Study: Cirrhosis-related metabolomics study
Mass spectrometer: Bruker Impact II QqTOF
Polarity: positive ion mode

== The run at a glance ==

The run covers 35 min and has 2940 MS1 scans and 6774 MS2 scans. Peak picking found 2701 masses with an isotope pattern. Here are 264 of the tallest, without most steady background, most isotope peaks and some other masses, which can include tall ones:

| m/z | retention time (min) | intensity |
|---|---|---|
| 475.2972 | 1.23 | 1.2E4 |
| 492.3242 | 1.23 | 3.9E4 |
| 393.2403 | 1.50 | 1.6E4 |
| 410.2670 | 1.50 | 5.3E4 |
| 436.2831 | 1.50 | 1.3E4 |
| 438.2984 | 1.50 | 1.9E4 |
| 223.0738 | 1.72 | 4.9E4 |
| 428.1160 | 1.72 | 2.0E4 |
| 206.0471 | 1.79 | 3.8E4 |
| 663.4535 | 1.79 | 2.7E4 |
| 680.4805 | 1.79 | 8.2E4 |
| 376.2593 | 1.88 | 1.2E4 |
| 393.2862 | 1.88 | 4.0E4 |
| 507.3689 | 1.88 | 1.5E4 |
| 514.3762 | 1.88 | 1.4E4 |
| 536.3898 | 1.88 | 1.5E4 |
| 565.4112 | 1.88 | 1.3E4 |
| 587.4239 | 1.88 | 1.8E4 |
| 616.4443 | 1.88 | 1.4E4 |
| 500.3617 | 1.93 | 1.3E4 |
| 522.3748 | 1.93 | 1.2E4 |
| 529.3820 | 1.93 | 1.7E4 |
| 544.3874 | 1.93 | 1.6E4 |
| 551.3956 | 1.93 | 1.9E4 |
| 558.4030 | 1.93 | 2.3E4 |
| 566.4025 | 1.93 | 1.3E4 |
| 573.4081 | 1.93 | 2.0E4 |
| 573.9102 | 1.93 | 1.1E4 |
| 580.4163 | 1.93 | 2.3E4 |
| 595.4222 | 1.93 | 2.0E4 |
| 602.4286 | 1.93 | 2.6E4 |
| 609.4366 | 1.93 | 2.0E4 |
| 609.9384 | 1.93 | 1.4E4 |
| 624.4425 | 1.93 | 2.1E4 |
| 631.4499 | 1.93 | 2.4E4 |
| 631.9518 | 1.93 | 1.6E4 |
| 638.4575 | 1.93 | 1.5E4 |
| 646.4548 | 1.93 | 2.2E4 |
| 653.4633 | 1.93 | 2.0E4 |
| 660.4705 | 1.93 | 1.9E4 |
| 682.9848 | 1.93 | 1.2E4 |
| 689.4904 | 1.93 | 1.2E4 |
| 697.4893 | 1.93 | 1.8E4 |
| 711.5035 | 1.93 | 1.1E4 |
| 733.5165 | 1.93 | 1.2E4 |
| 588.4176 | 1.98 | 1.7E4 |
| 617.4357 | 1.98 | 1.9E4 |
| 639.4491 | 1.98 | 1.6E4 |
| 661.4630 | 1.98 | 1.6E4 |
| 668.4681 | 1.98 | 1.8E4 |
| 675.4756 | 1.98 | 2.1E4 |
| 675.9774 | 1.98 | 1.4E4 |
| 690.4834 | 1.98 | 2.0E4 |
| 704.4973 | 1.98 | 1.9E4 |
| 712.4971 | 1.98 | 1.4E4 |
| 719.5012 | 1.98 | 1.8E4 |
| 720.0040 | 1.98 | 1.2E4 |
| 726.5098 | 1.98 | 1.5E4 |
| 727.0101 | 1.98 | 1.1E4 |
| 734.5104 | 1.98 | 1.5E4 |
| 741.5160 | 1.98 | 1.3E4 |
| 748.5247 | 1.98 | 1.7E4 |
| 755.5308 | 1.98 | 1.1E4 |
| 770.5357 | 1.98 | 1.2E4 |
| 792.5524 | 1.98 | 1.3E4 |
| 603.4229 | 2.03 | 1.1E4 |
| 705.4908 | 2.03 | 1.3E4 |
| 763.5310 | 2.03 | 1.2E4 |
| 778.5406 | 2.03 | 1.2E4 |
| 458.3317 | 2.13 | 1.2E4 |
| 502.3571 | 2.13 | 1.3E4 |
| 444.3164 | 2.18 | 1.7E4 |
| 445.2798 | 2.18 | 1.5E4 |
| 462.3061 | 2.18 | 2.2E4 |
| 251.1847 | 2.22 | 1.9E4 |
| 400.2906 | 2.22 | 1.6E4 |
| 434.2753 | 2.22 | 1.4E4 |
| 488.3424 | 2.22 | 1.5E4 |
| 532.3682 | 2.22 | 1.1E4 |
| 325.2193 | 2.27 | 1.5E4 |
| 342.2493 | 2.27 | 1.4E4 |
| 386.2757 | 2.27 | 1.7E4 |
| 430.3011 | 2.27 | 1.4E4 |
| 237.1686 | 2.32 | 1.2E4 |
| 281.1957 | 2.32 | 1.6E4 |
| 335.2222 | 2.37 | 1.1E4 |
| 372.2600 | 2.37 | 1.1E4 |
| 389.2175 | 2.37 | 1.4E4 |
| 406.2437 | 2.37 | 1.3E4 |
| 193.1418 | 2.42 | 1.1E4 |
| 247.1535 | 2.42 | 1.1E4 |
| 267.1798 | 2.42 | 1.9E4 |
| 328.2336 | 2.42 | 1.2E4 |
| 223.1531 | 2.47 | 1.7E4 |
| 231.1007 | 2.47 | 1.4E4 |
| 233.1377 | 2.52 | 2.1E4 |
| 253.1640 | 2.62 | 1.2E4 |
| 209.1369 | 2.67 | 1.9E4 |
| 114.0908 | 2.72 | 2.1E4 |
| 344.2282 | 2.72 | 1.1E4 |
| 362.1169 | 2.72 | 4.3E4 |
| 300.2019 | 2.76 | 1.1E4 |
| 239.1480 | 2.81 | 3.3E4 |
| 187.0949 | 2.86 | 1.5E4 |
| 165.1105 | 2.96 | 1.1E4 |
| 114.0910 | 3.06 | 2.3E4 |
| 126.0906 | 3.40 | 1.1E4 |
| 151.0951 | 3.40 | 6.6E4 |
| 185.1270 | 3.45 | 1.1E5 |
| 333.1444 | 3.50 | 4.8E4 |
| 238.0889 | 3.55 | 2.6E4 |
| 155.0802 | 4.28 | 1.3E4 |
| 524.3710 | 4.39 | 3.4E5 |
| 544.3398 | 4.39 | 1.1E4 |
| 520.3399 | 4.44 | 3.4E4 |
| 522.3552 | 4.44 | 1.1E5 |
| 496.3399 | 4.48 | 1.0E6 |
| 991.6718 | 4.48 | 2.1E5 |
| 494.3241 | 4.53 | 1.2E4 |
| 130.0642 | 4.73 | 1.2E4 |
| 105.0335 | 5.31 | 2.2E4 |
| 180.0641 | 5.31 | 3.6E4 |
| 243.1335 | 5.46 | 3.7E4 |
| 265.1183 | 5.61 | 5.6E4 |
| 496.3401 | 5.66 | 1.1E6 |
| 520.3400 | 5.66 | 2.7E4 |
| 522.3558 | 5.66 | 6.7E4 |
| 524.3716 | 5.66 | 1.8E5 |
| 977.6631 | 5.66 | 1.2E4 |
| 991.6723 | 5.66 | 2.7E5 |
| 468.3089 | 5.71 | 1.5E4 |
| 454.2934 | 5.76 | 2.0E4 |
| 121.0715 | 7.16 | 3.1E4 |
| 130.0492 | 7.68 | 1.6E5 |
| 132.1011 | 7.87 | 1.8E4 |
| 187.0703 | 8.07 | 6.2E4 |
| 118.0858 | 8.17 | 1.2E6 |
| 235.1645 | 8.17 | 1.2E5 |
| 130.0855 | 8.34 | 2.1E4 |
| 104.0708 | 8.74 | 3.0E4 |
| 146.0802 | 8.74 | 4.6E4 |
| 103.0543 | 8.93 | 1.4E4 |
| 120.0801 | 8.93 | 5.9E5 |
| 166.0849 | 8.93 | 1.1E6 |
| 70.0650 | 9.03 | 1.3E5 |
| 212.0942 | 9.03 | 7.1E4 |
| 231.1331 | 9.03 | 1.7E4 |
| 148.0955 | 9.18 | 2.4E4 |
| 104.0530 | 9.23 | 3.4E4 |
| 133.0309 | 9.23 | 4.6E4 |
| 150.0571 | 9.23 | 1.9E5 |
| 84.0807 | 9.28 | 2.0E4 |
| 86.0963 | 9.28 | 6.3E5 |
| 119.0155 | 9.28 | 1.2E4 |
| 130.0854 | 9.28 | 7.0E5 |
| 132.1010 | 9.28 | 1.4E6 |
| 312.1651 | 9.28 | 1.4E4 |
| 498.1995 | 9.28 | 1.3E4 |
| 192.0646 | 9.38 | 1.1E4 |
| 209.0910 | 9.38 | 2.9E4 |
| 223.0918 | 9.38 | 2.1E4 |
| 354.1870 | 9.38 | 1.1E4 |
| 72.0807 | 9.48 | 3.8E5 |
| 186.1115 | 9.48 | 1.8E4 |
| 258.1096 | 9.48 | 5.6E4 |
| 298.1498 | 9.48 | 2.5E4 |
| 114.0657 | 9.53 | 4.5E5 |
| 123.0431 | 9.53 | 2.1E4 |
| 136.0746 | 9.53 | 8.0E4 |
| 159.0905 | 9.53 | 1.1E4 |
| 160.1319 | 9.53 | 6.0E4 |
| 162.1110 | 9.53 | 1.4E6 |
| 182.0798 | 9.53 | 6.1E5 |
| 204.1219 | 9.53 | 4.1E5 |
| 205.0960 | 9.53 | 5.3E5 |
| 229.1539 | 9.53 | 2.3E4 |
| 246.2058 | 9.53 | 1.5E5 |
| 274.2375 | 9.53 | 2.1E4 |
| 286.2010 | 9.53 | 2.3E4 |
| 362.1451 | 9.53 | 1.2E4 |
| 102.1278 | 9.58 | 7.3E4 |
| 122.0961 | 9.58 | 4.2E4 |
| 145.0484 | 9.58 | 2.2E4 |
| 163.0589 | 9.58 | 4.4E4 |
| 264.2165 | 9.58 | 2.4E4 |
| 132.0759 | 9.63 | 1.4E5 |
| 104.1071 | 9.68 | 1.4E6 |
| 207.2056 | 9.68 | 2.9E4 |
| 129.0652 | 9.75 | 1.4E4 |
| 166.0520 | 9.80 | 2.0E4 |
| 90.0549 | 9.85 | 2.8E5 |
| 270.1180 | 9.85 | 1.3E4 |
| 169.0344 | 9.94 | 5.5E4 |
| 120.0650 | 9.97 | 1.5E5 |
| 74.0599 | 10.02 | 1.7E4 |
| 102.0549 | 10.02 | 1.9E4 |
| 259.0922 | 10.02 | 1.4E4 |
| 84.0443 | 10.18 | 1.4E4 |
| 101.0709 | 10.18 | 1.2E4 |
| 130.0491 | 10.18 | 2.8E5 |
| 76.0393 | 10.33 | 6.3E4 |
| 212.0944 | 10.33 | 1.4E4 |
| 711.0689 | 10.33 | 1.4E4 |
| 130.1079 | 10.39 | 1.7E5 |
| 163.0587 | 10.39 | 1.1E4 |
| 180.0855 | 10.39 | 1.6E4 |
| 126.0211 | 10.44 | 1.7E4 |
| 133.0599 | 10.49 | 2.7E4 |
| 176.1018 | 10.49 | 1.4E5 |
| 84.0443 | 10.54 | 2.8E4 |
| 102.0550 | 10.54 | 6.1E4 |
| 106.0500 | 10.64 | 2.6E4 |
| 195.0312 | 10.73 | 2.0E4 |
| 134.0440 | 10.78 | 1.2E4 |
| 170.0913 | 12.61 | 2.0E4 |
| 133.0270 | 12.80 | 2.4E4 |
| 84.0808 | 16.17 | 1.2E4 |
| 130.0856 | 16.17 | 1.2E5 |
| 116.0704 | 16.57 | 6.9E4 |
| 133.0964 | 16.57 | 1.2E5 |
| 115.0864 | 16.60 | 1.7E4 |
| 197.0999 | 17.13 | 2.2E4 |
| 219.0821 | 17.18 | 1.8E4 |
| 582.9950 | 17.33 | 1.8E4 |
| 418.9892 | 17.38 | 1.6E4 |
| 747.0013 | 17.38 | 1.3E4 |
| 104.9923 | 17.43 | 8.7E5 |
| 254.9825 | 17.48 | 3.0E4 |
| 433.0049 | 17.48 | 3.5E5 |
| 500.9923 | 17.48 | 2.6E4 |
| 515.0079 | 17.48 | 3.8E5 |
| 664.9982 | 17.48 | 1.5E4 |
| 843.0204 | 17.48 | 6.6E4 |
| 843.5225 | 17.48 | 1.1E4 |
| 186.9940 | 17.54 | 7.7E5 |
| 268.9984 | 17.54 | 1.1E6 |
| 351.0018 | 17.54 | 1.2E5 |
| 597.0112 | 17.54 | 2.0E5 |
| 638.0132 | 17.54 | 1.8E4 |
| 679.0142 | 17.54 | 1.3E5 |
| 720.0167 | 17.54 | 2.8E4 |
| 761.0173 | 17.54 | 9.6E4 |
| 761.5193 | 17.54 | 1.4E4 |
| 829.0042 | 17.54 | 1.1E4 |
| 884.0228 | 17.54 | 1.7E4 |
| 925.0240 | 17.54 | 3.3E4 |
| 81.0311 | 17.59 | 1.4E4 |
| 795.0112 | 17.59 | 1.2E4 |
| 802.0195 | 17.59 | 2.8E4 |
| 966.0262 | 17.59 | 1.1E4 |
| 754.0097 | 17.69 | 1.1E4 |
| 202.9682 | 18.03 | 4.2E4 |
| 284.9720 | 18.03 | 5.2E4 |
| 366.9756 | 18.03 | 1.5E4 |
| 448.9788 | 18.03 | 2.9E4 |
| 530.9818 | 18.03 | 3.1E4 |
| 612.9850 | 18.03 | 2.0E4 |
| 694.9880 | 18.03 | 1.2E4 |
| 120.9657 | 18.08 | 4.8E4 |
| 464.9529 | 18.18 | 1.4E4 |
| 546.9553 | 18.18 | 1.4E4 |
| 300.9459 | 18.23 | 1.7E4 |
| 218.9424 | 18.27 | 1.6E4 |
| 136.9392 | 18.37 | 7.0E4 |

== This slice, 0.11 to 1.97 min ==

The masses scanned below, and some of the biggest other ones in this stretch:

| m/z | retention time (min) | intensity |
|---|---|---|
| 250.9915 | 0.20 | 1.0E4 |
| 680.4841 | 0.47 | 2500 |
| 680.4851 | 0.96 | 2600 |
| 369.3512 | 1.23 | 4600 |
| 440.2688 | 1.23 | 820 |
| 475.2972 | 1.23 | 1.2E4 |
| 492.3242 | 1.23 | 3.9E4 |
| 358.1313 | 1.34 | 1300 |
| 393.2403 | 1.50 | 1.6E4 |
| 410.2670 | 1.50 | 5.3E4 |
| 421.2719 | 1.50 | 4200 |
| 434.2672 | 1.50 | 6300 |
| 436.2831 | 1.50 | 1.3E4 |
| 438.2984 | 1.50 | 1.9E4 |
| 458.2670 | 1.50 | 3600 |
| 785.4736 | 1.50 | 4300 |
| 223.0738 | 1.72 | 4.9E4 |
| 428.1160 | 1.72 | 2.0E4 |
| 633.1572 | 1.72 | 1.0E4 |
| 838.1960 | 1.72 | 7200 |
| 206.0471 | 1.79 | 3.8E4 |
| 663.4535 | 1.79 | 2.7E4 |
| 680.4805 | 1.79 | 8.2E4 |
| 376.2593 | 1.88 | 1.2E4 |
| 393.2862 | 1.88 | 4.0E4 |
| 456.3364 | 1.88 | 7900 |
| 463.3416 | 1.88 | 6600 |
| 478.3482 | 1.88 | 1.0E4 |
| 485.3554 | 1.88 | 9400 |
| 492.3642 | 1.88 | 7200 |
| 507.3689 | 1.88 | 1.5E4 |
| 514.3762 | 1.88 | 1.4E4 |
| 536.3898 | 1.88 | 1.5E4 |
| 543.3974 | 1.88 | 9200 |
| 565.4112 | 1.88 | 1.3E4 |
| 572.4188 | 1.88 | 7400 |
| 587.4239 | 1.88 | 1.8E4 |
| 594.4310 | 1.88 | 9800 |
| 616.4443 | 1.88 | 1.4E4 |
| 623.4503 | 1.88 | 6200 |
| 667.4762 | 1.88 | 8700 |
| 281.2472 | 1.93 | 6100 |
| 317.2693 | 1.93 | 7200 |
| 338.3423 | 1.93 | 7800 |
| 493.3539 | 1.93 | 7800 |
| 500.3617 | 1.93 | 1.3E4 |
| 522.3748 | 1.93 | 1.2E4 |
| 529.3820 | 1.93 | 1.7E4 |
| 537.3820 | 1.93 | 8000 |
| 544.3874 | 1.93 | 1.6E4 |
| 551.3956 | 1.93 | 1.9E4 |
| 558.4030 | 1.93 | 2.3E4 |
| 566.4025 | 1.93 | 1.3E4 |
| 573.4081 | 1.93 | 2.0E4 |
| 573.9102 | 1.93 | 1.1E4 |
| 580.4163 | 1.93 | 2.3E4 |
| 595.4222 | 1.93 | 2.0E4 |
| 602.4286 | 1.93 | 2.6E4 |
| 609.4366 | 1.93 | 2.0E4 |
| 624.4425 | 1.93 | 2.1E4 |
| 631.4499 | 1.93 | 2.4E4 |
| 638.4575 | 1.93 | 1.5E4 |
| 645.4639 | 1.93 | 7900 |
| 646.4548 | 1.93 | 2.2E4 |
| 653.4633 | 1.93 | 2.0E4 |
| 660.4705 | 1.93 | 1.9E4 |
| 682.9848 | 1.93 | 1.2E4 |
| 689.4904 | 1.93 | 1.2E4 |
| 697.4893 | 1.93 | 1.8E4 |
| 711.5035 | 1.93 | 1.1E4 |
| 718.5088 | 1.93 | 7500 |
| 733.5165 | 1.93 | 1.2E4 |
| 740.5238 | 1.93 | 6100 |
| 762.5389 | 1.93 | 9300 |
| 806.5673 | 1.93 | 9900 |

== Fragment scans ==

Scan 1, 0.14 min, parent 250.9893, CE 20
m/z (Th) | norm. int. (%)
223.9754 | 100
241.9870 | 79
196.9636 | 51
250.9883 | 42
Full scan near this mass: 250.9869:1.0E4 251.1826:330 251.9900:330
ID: Reads as inorganic or metal-containing ion. Estimated probability 0.80.

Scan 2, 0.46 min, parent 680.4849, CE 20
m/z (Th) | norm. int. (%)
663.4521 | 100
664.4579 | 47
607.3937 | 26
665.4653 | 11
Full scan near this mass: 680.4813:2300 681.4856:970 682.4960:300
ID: Tentatively Tris(2,4-di-tert-butylphenyl)phosphate, CC(C)(C)c1ccc(OP(=O)(Oc2ccc(C(C)(C)C)cc2C(C)(C)C)Oc2ccc(C(C)(C)C)cc2C(C)(C)C)c(C(C)(C)C)c1 or a related isomer (C42H63O4P, [M+NH4]+). Estimated probability 0.67.
Annotated peaks: 663.4521 C42H64O4P+ loss of NH3 | 607.3937 C38H56O4P+ loss of C4H11N
Ranked candidates for C42H63O4P [M+NH4]+: Tris(2,4-di-tert-butylphenyl)phosphate, CC(C)(C)c1ccc(OP(=O)(Oc2ccc(C(C)(C)C)cc2C(C)(C)C)Oc2ccc(C(C)(C)C)cc2C(C)(C)C)c(C(C)(C)C)c1 (0.33) | not listed (0.67)

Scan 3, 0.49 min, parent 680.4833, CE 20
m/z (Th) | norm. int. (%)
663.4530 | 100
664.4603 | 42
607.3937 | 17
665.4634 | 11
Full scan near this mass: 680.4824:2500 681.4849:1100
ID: Tentatively Tris(2,4-di-tert-butylphenyl)phosphate, CC(C)(C)c1ccc(OP(=O)(Oc2ccc(C(C)(C)C)cc2C(C)(C)C)Oc2ccc(C(C)(C)C)cc2C(C)(C)C)c(C(C)(C)C)c1 or a related isomer (C42H63O4P, [M+NH4]+). Estimated probability 0.67.
Annotated peaks: 663.4530 C42H64O4P+ loss of NH3 | 607.3937 C38H56O4P+ loss of C4H11N
Ranked candidates for C42H63O4P [M+NH4]+: Tris(2,4-di-tert-butylphenyl)phosphate, CC(C)(C)c1ccc(OP(=O)(Oc2ccc(C(C)(C)C)cc2C(C)(C)C)Oc2ccc(C(C)(C)C)cc2C(C)(C)C)c(C(C)(C)C)c1 (0.33) | not listed (0.67)

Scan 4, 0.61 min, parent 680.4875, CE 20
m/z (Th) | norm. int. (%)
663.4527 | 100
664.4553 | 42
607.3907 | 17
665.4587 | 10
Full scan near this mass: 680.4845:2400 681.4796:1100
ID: Tentatively Tris(2,4-di-tert-butylphenyl)phosphate, CC(C)(C)c1ccc(OP(=O)(Oc2ccc(C(C)(C)C)cc2C(C)(C)C)Oc2ccc(C(C)(C)C)cc2C(C)(C)C)c(C(C)(C)C)c1 or a related isomer (C42H63O4P, [M+NH4]+). Estimated probability 0.67.
Annotated peaks: 663.4527 C42H64O4P+ loss of NH3 | 607.3907 C38H56O4P+ loss of C4H11N
Ranked candidates for C42H63O4P [M+NH4]+: Tris(2,4-di-tert-butylphenyl)phosphate, CC(C)(C)c1ccc(OP(=O)(Oc2ccc(C(C)(C)C)cc2C(C)(C)C)Oc2ccc(C(C)(C)C)cc2C(C)(C)C)c(C(C)(C)C)c1 (0.33) | not listed (0.67)

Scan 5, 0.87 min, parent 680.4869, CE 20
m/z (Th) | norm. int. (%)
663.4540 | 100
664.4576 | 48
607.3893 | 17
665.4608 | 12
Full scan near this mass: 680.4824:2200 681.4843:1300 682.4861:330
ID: Tentatively Tris(2,4-di-tert-butylphenyl)phosphate, CC(C)(C)c1ccc(OP(=O)(Oc2ccc(C(C)(C)C)cc2C(C)(C)C)Oc2ccc(C(C)(C)C)cc2C(C)(C)C)c(C(C)(C)C)c1 or a related isomer (C42H63O4P, [M+NH4]+). Estimated probability 0.67.
Annotated peaks: 663.4540 C42H64O4P+ loss of NH3 | 607.3893 C38H56O4P+ loss of C4H11N
Ranked candidates for C42H63O4P [M+NH4]+: Tris(2,4-di-tert-butylphenyl)phosphate, CC(C)(C)c1ccc(OP(=O)(Oc2ccc(C(C)(C)C)cc2C(C)(C)C)Oc2ccc(C(C)(C)C)cc2C(C)(C)C)c(C(C)(C)C)c1 (0.33) | not listed (0.67)

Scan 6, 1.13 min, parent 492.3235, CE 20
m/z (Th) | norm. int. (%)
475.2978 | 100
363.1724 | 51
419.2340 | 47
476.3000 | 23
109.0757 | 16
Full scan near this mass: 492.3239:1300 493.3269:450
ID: Best ion formula, uncertain: C28H47NO4P+. Estimated probability 0.57.
Annotated peaks: 475.2978 C28H44O4P+ loss of NH3 | 419.2340 C24H36O4P+ loss of C4H11N | 363.1724 C20H28O4P+ loss of C8H19N
Ranked candidates for C28H43O4P [M+NH4]+: bis(2,4-ditert-butylphenyl) hydrogen phosphate, CC(C)(C)c1ccc(OP(=O)(O)Oc2ccc(C(C)(C)C)cc2C(C)(C)C)c(C(C)(C)C)c1 (0.46) | not listed (0.54)

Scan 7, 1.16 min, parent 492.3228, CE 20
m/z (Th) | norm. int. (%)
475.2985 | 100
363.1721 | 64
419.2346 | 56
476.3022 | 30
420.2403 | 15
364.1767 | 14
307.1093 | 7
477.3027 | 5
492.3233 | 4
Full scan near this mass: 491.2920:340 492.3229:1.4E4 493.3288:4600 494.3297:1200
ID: Best ion formula, uncertain: C28H47NO4P+. Estimated probability 0.57.
Annotated peaks: 492.3233 C28H47NO4P+ (precursor) | 475.2985 C28H44O4P+ loss of NH3 | 419.2346 C24H36O4P+ loss of C4H11N | 363.1721 C20H28O4P+ loss of C8H19N | 307.1093 C16H20O4P+ loss of C12H27N
Ranked candidates for C28H43O4P [M+NH4]+: bis(2,4-ditert-butylphenyl) hydrogen phosphate, CC(C)(C)c1ccc(OP(=O)(O)Oc2ccc(C(C)(C)C)cc2C(C)(C)C)c(C(C)(C)C)c1 (0.46) | not listed (0.54)

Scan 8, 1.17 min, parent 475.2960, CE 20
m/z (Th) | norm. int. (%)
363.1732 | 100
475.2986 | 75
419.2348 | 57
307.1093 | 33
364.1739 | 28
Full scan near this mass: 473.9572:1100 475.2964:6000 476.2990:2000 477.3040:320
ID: Elutes with scan 6, which has this ion among its fragments, so it may be a piece broken off in the ion source. Going by this scan only: Tentatively bis(2,4-ditert-butylphenyl) hydrogen phosphate, CC(C)(C)c1ccc(OP(=O)(O)Oc2ccc(C(C)(C)C)cc2C(C)(C)C)c(C(C)(C)C)c1 (C28H43O4P, [M+H]+). Estimated probability 0.56. Class: Organic phosphoric acids and derivatives.
Annotated peaks: 475.2986 C28H44O4P+ (precursor) | 419.2348 C24H36O4P+ loss of C4H8 | 363.1732 C20H28O4P+ loss of C8H16 | 307.1093 C16H20O4P+ loss of C12H24
Ranked candidates for C28H43O4P [M+H]+: bis(2,4-ditert-butylphenyl) hydrogen phosphate, CC(C)(C)c1ccc(OP(=O)(O)Oc2ccc(C(C)(C)C)cc2C(C)(C)C)c(C(C)(C)C)c1 (0.56) | not listed (0.44)

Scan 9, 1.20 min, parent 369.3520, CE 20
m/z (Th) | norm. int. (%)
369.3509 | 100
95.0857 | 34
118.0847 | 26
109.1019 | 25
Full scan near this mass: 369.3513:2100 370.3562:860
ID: Tentatively 5-beta-cholestan-3-beta,6-beta-diol, CC(C)CCCC(C)C1CCC2C3CC(O)C4CC(O)CCC4(C)C3CCC12C or a related isomer (C27H48O2, [M+H-2H2O]+). Estimated probability 0.65. Class: Steroids and steroid derivatives. A better scan would help confirm this.
Annotated peaks: 369.3509 C27H45+ (precursor) | 109.1019 C8H13+ | 95.0857 C7H11+

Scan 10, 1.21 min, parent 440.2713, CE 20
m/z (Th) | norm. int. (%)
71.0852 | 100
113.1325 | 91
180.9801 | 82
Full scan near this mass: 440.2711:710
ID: Ion formula C20H42NO7S+; adduct and structure open. Estimated probability 0.93.
Annotated peaks: 180.9801 C4H5O6S+ | 113.1325 C8H17+ | 71.0852 C5H11+

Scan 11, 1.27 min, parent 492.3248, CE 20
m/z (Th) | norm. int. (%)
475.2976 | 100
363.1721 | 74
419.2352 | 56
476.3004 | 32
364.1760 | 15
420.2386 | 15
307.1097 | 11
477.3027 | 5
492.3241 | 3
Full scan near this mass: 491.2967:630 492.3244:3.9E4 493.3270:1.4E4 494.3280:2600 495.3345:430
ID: Elutes with scan 8, and together they fit one molecule, C28H43O4P, as [M+H]+ there and [M+NH4]+ here. The ion is then C28H47NO4P+.
Annotated peaks: 492.3241 C28H47NO4P+ (precursor) | 475.2976 C28H44O4P+ loss of NH3 | 419.2352 C24H36O4P+ loss of C4H11N | 363.1721 C20H28O4P+ loss of C8H19N | 307.1097 C16H20O4P+ loss of C12H27N

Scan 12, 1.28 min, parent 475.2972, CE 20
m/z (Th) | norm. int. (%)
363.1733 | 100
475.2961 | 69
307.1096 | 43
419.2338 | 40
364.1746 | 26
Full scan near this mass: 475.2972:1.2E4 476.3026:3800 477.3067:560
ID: Appears at about the same time as scan 6, which has this ion among its fragments, so it may be a piece broken off in the ion source. Without that clue: Tentatively bis(2,4-ditert-butylphenyl) hydrogen phosphate, CC(C)(C)c1ccc(OP(=O)(O)Oc2ccc(C(C)(C)C)cc2C(C)(C)C)c(C(C)(C)C)c1 (C28H43O4P, [M+H]+). Estimated probability 0.57. Class: Organic phosphoric acids and derivatives.
Annotated peaks: 475.2961 C28H44O4P+ (precursor) | 419.2338 C24H36O4P+ loss of C4H8 | 363.1733 C20H28O4P+ loss of C8H16 | 307.1096 C16H20O4P+ loss of C12H24
Ranked candidates for C28H43O4P [M+H]+: bis(2,4-ditert-butylphenyl) hydrogen phosphate, CC(C)(C)c1ccc(OP(=O)(O)Oc2ccc(C(C)(C)C)cc2C(C)(C)C)c(C(C)(C)C)c1 (0.57) | not listed (0.43)

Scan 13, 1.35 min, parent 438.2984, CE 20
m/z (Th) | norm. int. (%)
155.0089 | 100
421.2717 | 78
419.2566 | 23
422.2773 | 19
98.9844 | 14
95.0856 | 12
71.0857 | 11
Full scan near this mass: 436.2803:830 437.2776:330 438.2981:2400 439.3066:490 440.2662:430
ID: C21H45NO6P+; most likely C21H41O6P as [M+NH4]+. No structure assigned. Another ion of the same compound would help confirm this. Estimated probability 0.70.
Annotated peaks: 421.2717 C21H42O6P+ loss of NH3 | 155.0089 C3H8O5P+ | 98.9844 H4O4P+ | 95.0856 C7H11+ | 71.0857 C5H11+

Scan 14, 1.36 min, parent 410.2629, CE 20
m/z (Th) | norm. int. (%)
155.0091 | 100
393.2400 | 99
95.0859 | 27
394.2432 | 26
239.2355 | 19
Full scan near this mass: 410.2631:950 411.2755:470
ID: Best ion formula, uncertain: C19H41NO6P+. Estimated probability 0.62.
Annotated peaks: 393.2400 C19H38O6P+ loss of NH3 | 239.2355 C16H31O+ loss of C3H10NO5P | 155.0091 C3H8O5P+ | 95.0859 C7H11+
Ranked candidates for C19H37O6P [M+NH4]+: CPA(16:0/0:0), CCCCCCCCCCCCCCCC(=O)OCC1COP(=O)(O)O1 (0.37) | not listed (0.63)

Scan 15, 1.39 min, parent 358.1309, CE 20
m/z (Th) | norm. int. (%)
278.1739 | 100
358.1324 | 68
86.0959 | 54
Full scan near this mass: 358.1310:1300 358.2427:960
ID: C16H24NO6S+; most likely C16H23NO6S as [M+H]+. No structure assigned. Estimated probability 0.97.
Annotated peaks: 358.1324 C16H24NO6S+ (precursor) | 278.1739 C16H24NO3+ loss of SO3 | 86.0959 C5H12N+
Ranked candidates for C16H23NO6S [M+H]+: Desmethyltetrahydropiperine sulfate, O=C(CCCCc1ccc(O)c(OS(=O)(=O)O)c1)N1CCCCC1 (0.50) | O=C(CCCCc1ccc(OS(=O)(=O)O)c(O)c1)N1CCCCC1 (in silico) (0.03) | not listed (0.47)

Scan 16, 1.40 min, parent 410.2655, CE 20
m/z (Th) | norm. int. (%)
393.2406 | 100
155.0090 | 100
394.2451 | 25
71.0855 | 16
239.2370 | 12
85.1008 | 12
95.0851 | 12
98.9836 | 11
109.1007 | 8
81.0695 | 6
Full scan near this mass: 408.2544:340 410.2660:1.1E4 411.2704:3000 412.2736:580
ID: Tentatively CPA(16:0/0:0), CCCCCCCCCCCCCCCC(=O)OCC1COP(=O)(O)O1 or a related isomer (C19H37O6P, [M+NH4]+). Estimated probability 0.68. Class: Glycerophospholipids.
Annotated peaks: 393.2406 C19H38O6P+ loss of NH3 | 239.2370 C16H31O+ loss of C3H10NO5P | 155.0090 C3H8O5P+ | 109.1007 C8H13+ | 98.9836 H4O4P+ | 95.0851 C7H11+ | 85.1008 C6H13+ | 81.0695 C6H9+ | 71.0855 C5H11+

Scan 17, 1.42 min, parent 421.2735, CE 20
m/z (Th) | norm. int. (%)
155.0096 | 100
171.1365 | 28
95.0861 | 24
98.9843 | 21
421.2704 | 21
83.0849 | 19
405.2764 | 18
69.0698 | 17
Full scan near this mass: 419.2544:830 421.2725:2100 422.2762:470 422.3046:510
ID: Appears at about the same time as scan 13, and the two masses fit one molecule, C21H41O6P, as [M+NH4]+ there and [M+H]+ here. Tentatively the lipid LPA O-18:2 (C21H41O6P, [M+H]+). Estimated probability 0.51.
Annotated peaks: 421.2704 C21H42O6P+ (precursor) | 171.1365 C10H19O2+ | 155.0096 C3H8O5P+ | 98.9843 H4O4P+ | 95.0861 C7H11+ | 83.0849 C6H11+ | 69.0698 C5H9+

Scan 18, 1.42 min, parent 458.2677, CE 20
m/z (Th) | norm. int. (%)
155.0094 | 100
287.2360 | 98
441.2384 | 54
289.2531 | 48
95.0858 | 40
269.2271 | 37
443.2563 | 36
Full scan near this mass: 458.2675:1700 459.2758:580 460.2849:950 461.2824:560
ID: Best ion formula, uncertain: C21H42NNaO6P+. Another ion of the same compound would help confirm this. Estimated probability 0.75.
Annotated peaks: 441.2384 C21H39NaO6P+ loss of NH3 | 289.2531 C20H33O+ | 269.2271 C20H29+ | 95.0858 C7H11+

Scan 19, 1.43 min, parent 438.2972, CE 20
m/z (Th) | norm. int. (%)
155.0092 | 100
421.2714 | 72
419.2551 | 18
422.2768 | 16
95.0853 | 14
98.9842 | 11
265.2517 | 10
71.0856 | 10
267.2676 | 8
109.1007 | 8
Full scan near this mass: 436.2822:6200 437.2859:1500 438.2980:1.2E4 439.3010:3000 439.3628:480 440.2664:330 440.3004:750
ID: Appears at about the same time as scan 17, and together they fit one molecule, C21H41O6P, as [M+H]+ there and [M+NH4]+ here. The ion is then C21H45NO6P+.
Annotated peaks: 421.2714 C21H42O6P+ loss of NH3 | 267.2676 C18H35O+ loss of C3H10NO5P | 265.2517 C18H33O+ | 155.0092 C3H8O5P+ | 109.1007 C8H13+ | 98.9842 H4O4P+ | 95.0853 C7H11+ | 71.0856 C5H11+
Ranked candidates for C21H41O6P [M+NH4]+: CPA(18:0/0:0), CCCCCCCCCCCCCCCCCC(=O)OCC1COP(=O)(O)O1 (0.45) | CCCCCCCC=CCCCCCCCCC1OCC(COP(=O)(O)O)O1 (0.03) | not listed (0.52)

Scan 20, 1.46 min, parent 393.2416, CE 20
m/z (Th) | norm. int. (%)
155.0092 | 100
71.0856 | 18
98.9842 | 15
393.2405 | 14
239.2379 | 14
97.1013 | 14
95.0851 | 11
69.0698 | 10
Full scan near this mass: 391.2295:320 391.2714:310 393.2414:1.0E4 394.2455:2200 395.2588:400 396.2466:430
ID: Elutes with scan 16, and together they fit one molecule, C19H37O6P, as [M+NH4]+ there and [M+H]+ here. The ion is then C19H38O6P+.
Annotated peaks: 393.2405 C19H38O6P+ (precursor) | 239.2379 C16H31O+ loss of C3H7O5P | 155.0092 C3H8O5P+ | 98.9842 H4O4P+ | 97.1013 C7H13+ | 95.0851 C7H11+ | 71.0856 C5H11+ | 69.0698 C5H9+
Ranked candidates for C19H37O6P [M+H]+: CPA(16:0/0:0), CCCCCCCCCCCCCCCC(=O)OCC1COP(=O)(O)O1 (0.33) | not listed (0.67)

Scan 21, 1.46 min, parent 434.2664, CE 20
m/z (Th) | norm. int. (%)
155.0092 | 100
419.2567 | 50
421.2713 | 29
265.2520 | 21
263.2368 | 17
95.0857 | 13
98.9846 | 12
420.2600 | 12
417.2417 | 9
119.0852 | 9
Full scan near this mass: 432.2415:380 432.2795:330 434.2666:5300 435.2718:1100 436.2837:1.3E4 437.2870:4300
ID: Ion formula C21H41NO6P+; adduct and structure open. Another ion of the same compound would help confirm this. Estimated probability 0.94.
Annotated peaks: 417.2417 C21H38O6P+ loss of NH3 | 265.2520 C18H33O+ loss of C3H8NO5P | 263.2368 C18H31O+ loss of C3H10NO5P | 155.0092 C3H8O5P+ | 119.0852 C9H11+ | 98.9846 H4O4P+ | 95.0857 C7H11+

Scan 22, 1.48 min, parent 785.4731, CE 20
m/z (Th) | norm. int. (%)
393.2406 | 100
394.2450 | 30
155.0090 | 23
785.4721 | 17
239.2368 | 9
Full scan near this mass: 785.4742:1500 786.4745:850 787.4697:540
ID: Elutes with scan 16, and the two masses fit one molecule, C19H37O6P, as [M+NH4]+ there and [2M+H]+ here. The ion is then C38H75O12P2+.
Annotated peaks: 785.4721 C38H75O12P2+ (precursor) | 239.2368 C16H31O+ | 155.0090 C3H8O5P+

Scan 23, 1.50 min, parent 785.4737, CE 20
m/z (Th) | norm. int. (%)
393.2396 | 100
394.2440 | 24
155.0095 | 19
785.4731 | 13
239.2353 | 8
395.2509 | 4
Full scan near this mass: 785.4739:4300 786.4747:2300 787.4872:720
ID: Elutes with scan 16, and together they fit one molecule, C19H37O6P, as [M+NH4]+ there and [2M+H]+ here. The ion is then C38H75O12P2+.
Annotated peaks: 785.4731 C38H75O12P2+ (precursor) | 239.2353 C16H31O+ | 155.0095 C3H8O5P+

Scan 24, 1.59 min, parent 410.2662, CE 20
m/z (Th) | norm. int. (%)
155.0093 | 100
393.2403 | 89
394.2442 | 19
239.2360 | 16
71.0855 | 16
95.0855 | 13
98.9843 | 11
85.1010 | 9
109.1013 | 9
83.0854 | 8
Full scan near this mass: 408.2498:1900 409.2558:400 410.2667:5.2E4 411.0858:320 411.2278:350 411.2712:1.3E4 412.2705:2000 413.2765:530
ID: Tentatively CPA(16:0/0:0), CCCCCCCCCCCCCCCC(=O)OCC1COP(=O)(O)O1 or a related isomer (C19H37O6P, [M+NH4]+). Estimated probability 0.68. Class: Glycerophospholipids.
Annotated peaks: 393.2403 C19H38O6P+ loss of NH3 | 239.2360 C16H31O+ loss of C3H10NO5P | 155.0093 C3H8O5P+ | 109.1013 C8H13+ | 98.9843 H4O4P+ | 95.0855 C7H11+ | 85.1010 C6H13+ | 83.0854 C6H11+ | 71.0855 C5H11+

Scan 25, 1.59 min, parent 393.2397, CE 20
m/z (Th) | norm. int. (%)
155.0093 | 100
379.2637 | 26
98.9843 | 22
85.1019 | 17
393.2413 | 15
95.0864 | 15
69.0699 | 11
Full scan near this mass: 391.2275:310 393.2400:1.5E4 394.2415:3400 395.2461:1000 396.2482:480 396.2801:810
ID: Appears at about the same time as scan 16, and together they fit one molecule, C19H37O6P, as [M+NH4]+ there and [M+H]+ here. So this ion is probably C19H38O6P+.
Annotated peaks: 393.2413 C19H38O6P+ (precursor) | 155.0093 C3H8O5P+ | 98.9843 H4O4P+ | 95.0864 C7H11+ | 85.1019 C6H13+ | 69.0699 C5H9+

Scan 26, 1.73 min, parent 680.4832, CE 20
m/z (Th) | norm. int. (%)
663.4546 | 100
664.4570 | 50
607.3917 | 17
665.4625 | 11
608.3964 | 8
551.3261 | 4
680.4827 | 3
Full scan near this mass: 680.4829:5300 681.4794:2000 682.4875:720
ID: Tentatively Tris(2,4-di-tert-butylphenyl)phosphate, CC(C)(C)c1ccc(OP(=O)(Oc2ccc(C(C)(C)C)cc2C(C)(C)C)Oc2ccc(C(C)(C)C)cc2C(C)(C)C)c(C(C)(C)C)c1 or a related isomer (C42H63O4P, [M+NH4]+). Estimated probability 0.67.
Annotated peaks: 680.4827 C42H67NO4P+ (precursor) | 663.4546 C42H64O4P+ loss of NH3 | 607.3917 C38H56O4P+ loss of C4H11N | 551.3261 C34H48O4P+ loss of C8H19N
Ranked candidates for C42H63O4P [M+NH4]+: Tris(2,4-di-tert-butylphenyl)phosphate, CC(C)(C)c1ccc(OP(=O)(Oc2ccc(C(C)(C)C)cc2C(C)(C)C)Oc2ccc(C(C)(C)C)cc2C(C)(C)C)c(C(C)(C)C)c1 (0.33) | not listed (0.67)

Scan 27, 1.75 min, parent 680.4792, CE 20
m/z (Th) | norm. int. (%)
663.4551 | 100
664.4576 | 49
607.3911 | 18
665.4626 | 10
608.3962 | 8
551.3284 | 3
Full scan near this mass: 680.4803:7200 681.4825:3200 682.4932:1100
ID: Tentatively Tris(2,4-di-tert-butylphenyl)phosphate, CC(C)(C)c1ccc(OP(=O)(Oc2ccc(C(C)(C)C)cc2C(C)(C)C)Oc2ccc(C(C)(C)C)cc2C(C)(C)C)c(C(C)(C)C)c1 or a related isomer (C42H63O4P, [M+NH4]+). Estimated probability 0.67.
Annotated peaks: 663.4551 C42H64O4P+ loss of NH3 | 607.3911 C38H56O4P+ loss of C4H11N
Ranked candidates for C42H63O4P [M+NH4]+: Tris(2,4-di-tert-butylphenyl)phosphate, CC(C)(C)c1ccc(OP(=O)(Oc2ccc(C(C)(C)C)cc2C(C)(C)C)Oc2ccc(C(C)(C)C)cc2C(C)(C)C)c(C(C)(C)C)c1 (0.33) | not listed (0.67)

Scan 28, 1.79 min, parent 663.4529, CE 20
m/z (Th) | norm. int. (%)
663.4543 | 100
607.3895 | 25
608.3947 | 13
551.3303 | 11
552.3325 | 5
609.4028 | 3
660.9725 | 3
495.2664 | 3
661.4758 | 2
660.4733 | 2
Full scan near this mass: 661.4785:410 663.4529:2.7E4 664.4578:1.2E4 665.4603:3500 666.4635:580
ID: Elutes with scan 26, and together they fit one molecule, C42H63O4P, as [M+NH4]+ there and [M+H]+ here. [M+H]+ of C42H63O4P, probably Tris(2,4-di-tert-butylphenyl)phosphate, CC(C)(C)c1ccc(OP(=O)(Oc2ccc(C(C)(C)C)cc2C(C)(C)C)Oc2ccc(C(C)(C)C)cc2C(C)(C)C)c(C(C)(C)C)c1. Estimated probability 0.87. Class: Organic phosphoric acids and derivatives.
Annotated peaks: 663.4543 C42H64O4P+ (precursor) | 609.4028 C38H58O4P+ loss of C4H6 | 607.3895 C38H56O4P+ loss of C4H8 | 551.3303 C34H48O4P+ loss of C8H16 | 495.2664 C30H40O4P+ loss of C12H24
Ranked candidates for C42H63O4P [M+H]+: Tris(2,4-di-tert-butylphenyl)phosphate, CC(C)(C)c1ccc(OP(=O)(Oc2ccc(C(C)(C)C)cc2C(C)(C)C)Oc2ccc(C(C)(C)C)cc2C(C)(C)C)c(C(C)(C)C)c1 (0.87) | not listed (0.13)

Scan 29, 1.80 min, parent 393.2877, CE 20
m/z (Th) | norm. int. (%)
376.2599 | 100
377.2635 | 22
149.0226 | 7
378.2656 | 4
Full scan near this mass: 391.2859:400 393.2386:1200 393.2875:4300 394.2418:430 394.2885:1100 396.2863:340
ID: Best ion formula, uncertain: C21H37N4O3+. Estimated probability 0.64.
Annotated peaks: 376.2599 C21H34N3O3+ loss of NH3 | 149.0226 C8H5O3+
Ranked candidates for C21H33N3O3 [M+NH4]+: CC(C)(C)C(=O)Nc1cc(NC(=O)C(C)(C)C)cc(NC(=O)C(C)(C)C)c1 (0.25) | not listed (0.75)

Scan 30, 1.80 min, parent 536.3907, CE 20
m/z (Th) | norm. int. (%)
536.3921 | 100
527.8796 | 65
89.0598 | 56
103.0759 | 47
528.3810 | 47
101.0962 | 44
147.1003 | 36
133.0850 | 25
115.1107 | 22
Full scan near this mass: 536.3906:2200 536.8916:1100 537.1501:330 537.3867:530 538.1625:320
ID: Reads as multiply charged ion. Another ion of the same compound would help confirm this. Estimated probability 0.90.

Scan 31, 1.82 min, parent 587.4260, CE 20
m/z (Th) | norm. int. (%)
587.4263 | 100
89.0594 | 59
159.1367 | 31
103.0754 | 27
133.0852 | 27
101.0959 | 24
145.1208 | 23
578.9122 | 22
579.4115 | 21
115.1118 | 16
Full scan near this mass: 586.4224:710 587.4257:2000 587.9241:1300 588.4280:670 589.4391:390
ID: Reads as multiply charged ion. Another ion of the same compound would help confirm this. Estimated probability 0.90.

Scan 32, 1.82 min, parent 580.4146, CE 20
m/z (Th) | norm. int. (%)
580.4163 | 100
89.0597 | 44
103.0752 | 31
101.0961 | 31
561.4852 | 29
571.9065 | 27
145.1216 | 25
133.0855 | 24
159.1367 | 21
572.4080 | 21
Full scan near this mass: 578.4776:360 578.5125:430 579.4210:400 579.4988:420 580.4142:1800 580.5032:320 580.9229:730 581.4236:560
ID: Reads as multiply charged ion. Another ion of the same compound would help confirm this. Estimated probability 0.90.

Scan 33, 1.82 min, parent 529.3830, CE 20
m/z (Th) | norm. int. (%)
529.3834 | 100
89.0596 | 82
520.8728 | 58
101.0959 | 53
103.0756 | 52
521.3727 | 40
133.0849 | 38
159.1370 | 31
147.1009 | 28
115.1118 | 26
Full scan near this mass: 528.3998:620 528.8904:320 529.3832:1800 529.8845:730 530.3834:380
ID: Reads as multiply charged ion. Another ion of the same compound would help confirm this. Estimated probability 0.90.

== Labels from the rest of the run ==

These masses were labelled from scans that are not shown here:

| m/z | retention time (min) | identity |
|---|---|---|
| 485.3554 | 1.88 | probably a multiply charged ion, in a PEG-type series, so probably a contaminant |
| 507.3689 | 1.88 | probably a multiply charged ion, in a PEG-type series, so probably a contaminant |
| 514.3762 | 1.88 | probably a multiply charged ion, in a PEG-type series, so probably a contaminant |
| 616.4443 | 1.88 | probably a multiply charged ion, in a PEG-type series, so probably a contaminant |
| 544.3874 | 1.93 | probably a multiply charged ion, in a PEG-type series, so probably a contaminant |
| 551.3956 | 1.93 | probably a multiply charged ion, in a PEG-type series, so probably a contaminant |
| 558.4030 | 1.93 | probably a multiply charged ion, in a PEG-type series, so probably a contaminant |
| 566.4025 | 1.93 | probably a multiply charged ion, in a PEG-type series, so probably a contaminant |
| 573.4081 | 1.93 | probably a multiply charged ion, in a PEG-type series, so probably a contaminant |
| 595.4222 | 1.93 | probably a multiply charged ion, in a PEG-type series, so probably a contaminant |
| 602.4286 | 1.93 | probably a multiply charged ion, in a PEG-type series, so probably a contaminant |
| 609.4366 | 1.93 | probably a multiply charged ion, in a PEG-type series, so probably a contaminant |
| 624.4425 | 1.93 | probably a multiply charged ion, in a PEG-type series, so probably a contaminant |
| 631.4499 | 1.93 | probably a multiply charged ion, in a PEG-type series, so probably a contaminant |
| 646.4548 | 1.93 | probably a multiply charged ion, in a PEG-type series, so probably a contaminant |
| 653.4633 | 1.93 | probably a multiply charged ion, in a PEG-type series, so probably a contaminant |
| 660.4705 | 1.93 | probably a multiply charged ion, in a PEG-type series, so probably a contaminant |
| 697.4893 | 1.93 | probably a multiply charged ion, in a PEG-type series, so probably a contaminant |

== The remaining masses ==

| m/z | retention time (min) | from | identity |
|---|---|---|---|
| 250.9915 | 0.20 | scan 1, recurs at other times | probably an inorganic or metal-containing ion (perhaps background, or a peak's tail) |
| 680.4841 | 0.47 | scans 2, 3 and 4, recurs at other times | tentatively Tris(2,4-di-tert-butylphenyl)phosphate or an isomer, C42H63O4P [M+NH4]+, usually a lab contaminant (perhaps background, or a peak's tail) |
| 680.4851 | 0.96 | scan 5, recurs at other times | tentatively Tris(2,4-di-tert-butylphenyl)phosphate or an isomer, C42H63O4P [M+NH4]+, usually a lab contaminant (perhaps background, or a peak's tail) |
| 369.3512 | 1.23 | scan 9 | tentatively 5-beta-cholestan-3-beta,6-beta-diol or an isomer, C27H48O2 [M+H-2H2O]+ |
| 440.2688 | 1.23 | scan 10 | C20H42NO7S+ |
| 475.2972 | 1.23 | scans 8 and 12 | tentatively bis(2,4-ditert-butylphenyl) hydrogen phosphate, C28H43O4P [M+H]+, usually a lab contaminant |
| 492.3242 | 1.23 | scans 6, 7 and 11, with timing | probably [M+NH4]+ of the molecule that gives 475.2972 (C28H43O4P), usually a lab contaminant |
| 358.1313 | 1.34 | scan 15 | probably C16H23NO6S [M+H]+ |
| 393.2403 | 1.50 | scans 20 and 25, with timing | probably [M+H]+ of the molecule that gives 410.2670 (tentatively CPA(16:0/0:0) or an isomer) |
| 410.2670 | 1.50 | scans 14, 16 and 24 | tentatively CPA(16:0/0:0) or an isomer, C19H37O6P [M+NH4]+ |
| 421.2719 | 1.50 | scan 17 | tentatively LPA O-18:2, C21H41O6P [M+H]+ |
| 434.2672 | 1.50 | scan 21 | probably C21H41NO6P+ |
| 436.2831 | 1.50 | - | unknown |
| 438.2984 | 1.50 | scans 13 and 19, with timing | probably [M+NH4]+ of the molecule that gives 421.2719 (tentatively LPA O-18:2) |
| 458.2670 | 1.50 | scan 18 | tentatively C21H42NNaO6P+ |
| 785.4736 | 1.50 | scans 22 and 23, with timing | probably [2M+H]+ of the molecule that gives 410.2670 (tentatively CPA(16:0/0:0) or an isomer) |
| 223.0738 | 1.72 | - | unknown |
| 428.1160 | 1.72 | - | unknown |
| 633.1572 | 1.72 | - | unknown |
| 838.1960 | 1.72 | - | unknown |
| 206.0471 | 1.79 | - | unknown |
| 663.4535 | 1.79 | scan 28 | likely Tris(2,4-di-tert-butylphenyl)phosphate, C42H63O4P [M+H]+, usually a lab contaminant |
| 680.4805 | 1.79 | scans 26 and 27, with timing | probably [M+NH4]+ of the molecule that gives 663.4535 (likely Tris(2,4-di-tert-butylphenyl)phosphate), usually a lab contaminant |
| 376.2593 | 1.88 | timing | probably an in-source fragment of the molecule that gives 393.2862 (tentatively C21H37N4O3+) |
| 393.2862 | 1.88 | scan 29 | tentatively C21H37N4O3+ |
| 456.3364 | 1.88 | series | likely an ethoxylated polymer, one of a series with steps of C2H4O |
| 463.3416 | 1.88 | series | likely an ethoxylated polymer, one of a series with steps of C2H4O |
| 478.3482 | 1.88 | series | likely an ethoxylated polymer, one of a series with steps of C2H4O |
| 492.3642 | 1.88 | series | likely an ethoxylated polymer, one of a series with steps of C2H4O |
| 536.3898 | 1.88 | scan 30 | probably a multiply charged ion, in a PEG-type series, so probably a contaminant |
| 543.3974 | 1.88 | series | likely an ethoxylated polymer, one of a series with steps of C2H4O |
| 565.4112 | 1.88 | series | likely an ethoxylated polymer, one of a series with steps of C2H4O |
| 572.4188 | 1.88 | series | likely an ethoxylated polymer, one of a series with steps of C2H4O |
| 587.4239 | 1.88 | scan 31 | probably a multiply charged ion, in a PEG-type series, so probably a contaminant |
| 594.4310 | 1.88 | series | likely an ethoxylated polymer, one of a series with steps of C2H4O |
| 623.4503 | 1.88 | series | likely an ethoxylated polymer, one of a series with steps of C2H4O |
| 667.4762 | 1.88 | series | likely an ethoxylated polymer, one of a series with steps of C2H4O |
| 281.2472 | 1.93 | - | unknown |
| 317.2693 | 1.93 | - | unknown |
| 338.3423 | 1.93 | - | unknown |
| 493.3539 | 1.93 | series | likely an ethoxylated polymer, one of a series with steps of C2H4O |
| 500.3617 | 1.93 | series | likely an ethoxylated polymer, one of a series with steps of C2H4O |
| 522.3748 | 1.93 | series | likely an ethoxylated polymer, one of a series with steps of C2H4O |
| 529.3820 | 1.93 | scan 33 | probably a multiply charged ion, in a PEG-type series, so probably a contaminant |
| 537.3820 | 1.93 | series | likely an ethoxylated polymer, one of a series with steps of C2H4O |
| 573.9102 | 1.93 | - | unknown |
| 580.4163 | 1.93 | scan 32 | probably a multiply charged ion, in a PEG-type series, so probably a contaminant |
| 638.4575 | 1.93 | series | likely an ethoxylated polymer, one of a series with steps of C2H4O |
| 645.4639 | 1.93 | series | likely an ethoxylated polymer, one of a series with steps of C2H4O |
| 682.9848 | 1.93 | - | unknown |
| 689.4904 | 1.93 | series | likely an ethoxylated polymer, one of a series with steps of C2H4O |
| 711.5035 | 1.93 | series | likely an ethoxylated polymer, one of a series with steps of C2H4O |
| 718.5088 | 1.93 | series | likely an ethoxylated polymer, one of a series with steps of C2H4O |
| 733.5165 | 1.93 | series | likely an ethoxylated polymer, one of a series with steps of C2H4O |
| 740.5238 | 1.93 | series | likely an ethoxylated polymer, one of a series with steps of C2H4O |
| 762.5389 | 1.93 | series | likely an ethoxylated polymer, one of a series with steps of C2H4O |
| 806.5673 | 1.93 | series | likely an ethoxylated polymer, one of a series with steps of C2H4O |

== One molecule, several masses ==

- At 1.23 min, 2 masses probably come from one molecule, tentatively bis(2,4-ditert-butylphenyl) hydrogen phosphate (C28H43O4P), usually a lab contaminant: 475.2972 [M+H]+ and 492.3242 [M+NH4]+.
- At 1.50 min, 3 masses probably come from one molecule, tentatively CPA(16:0/0:0) or an isomer (C19H37O6P): 410.2670 [M+NH4]+, 393.2403 [M+H]+ and 785.4736 [2M+H]+.
- At 1.50 min, 2 masses probably come from one molecule, tentatively LPA O-18:2 (C21H41O6P): 421.2719 [M+H]+ and 438.2984 [M+NH4]+.
- At 1.79 min, 2 masses probably come from one molecule, likely Tris(2,4-di-tert-butylphenyl)phosphate (C42H63O4P), usually a lab contaminant: 663.4535 [M+H]+ and 680.4805 [M+NH4]+.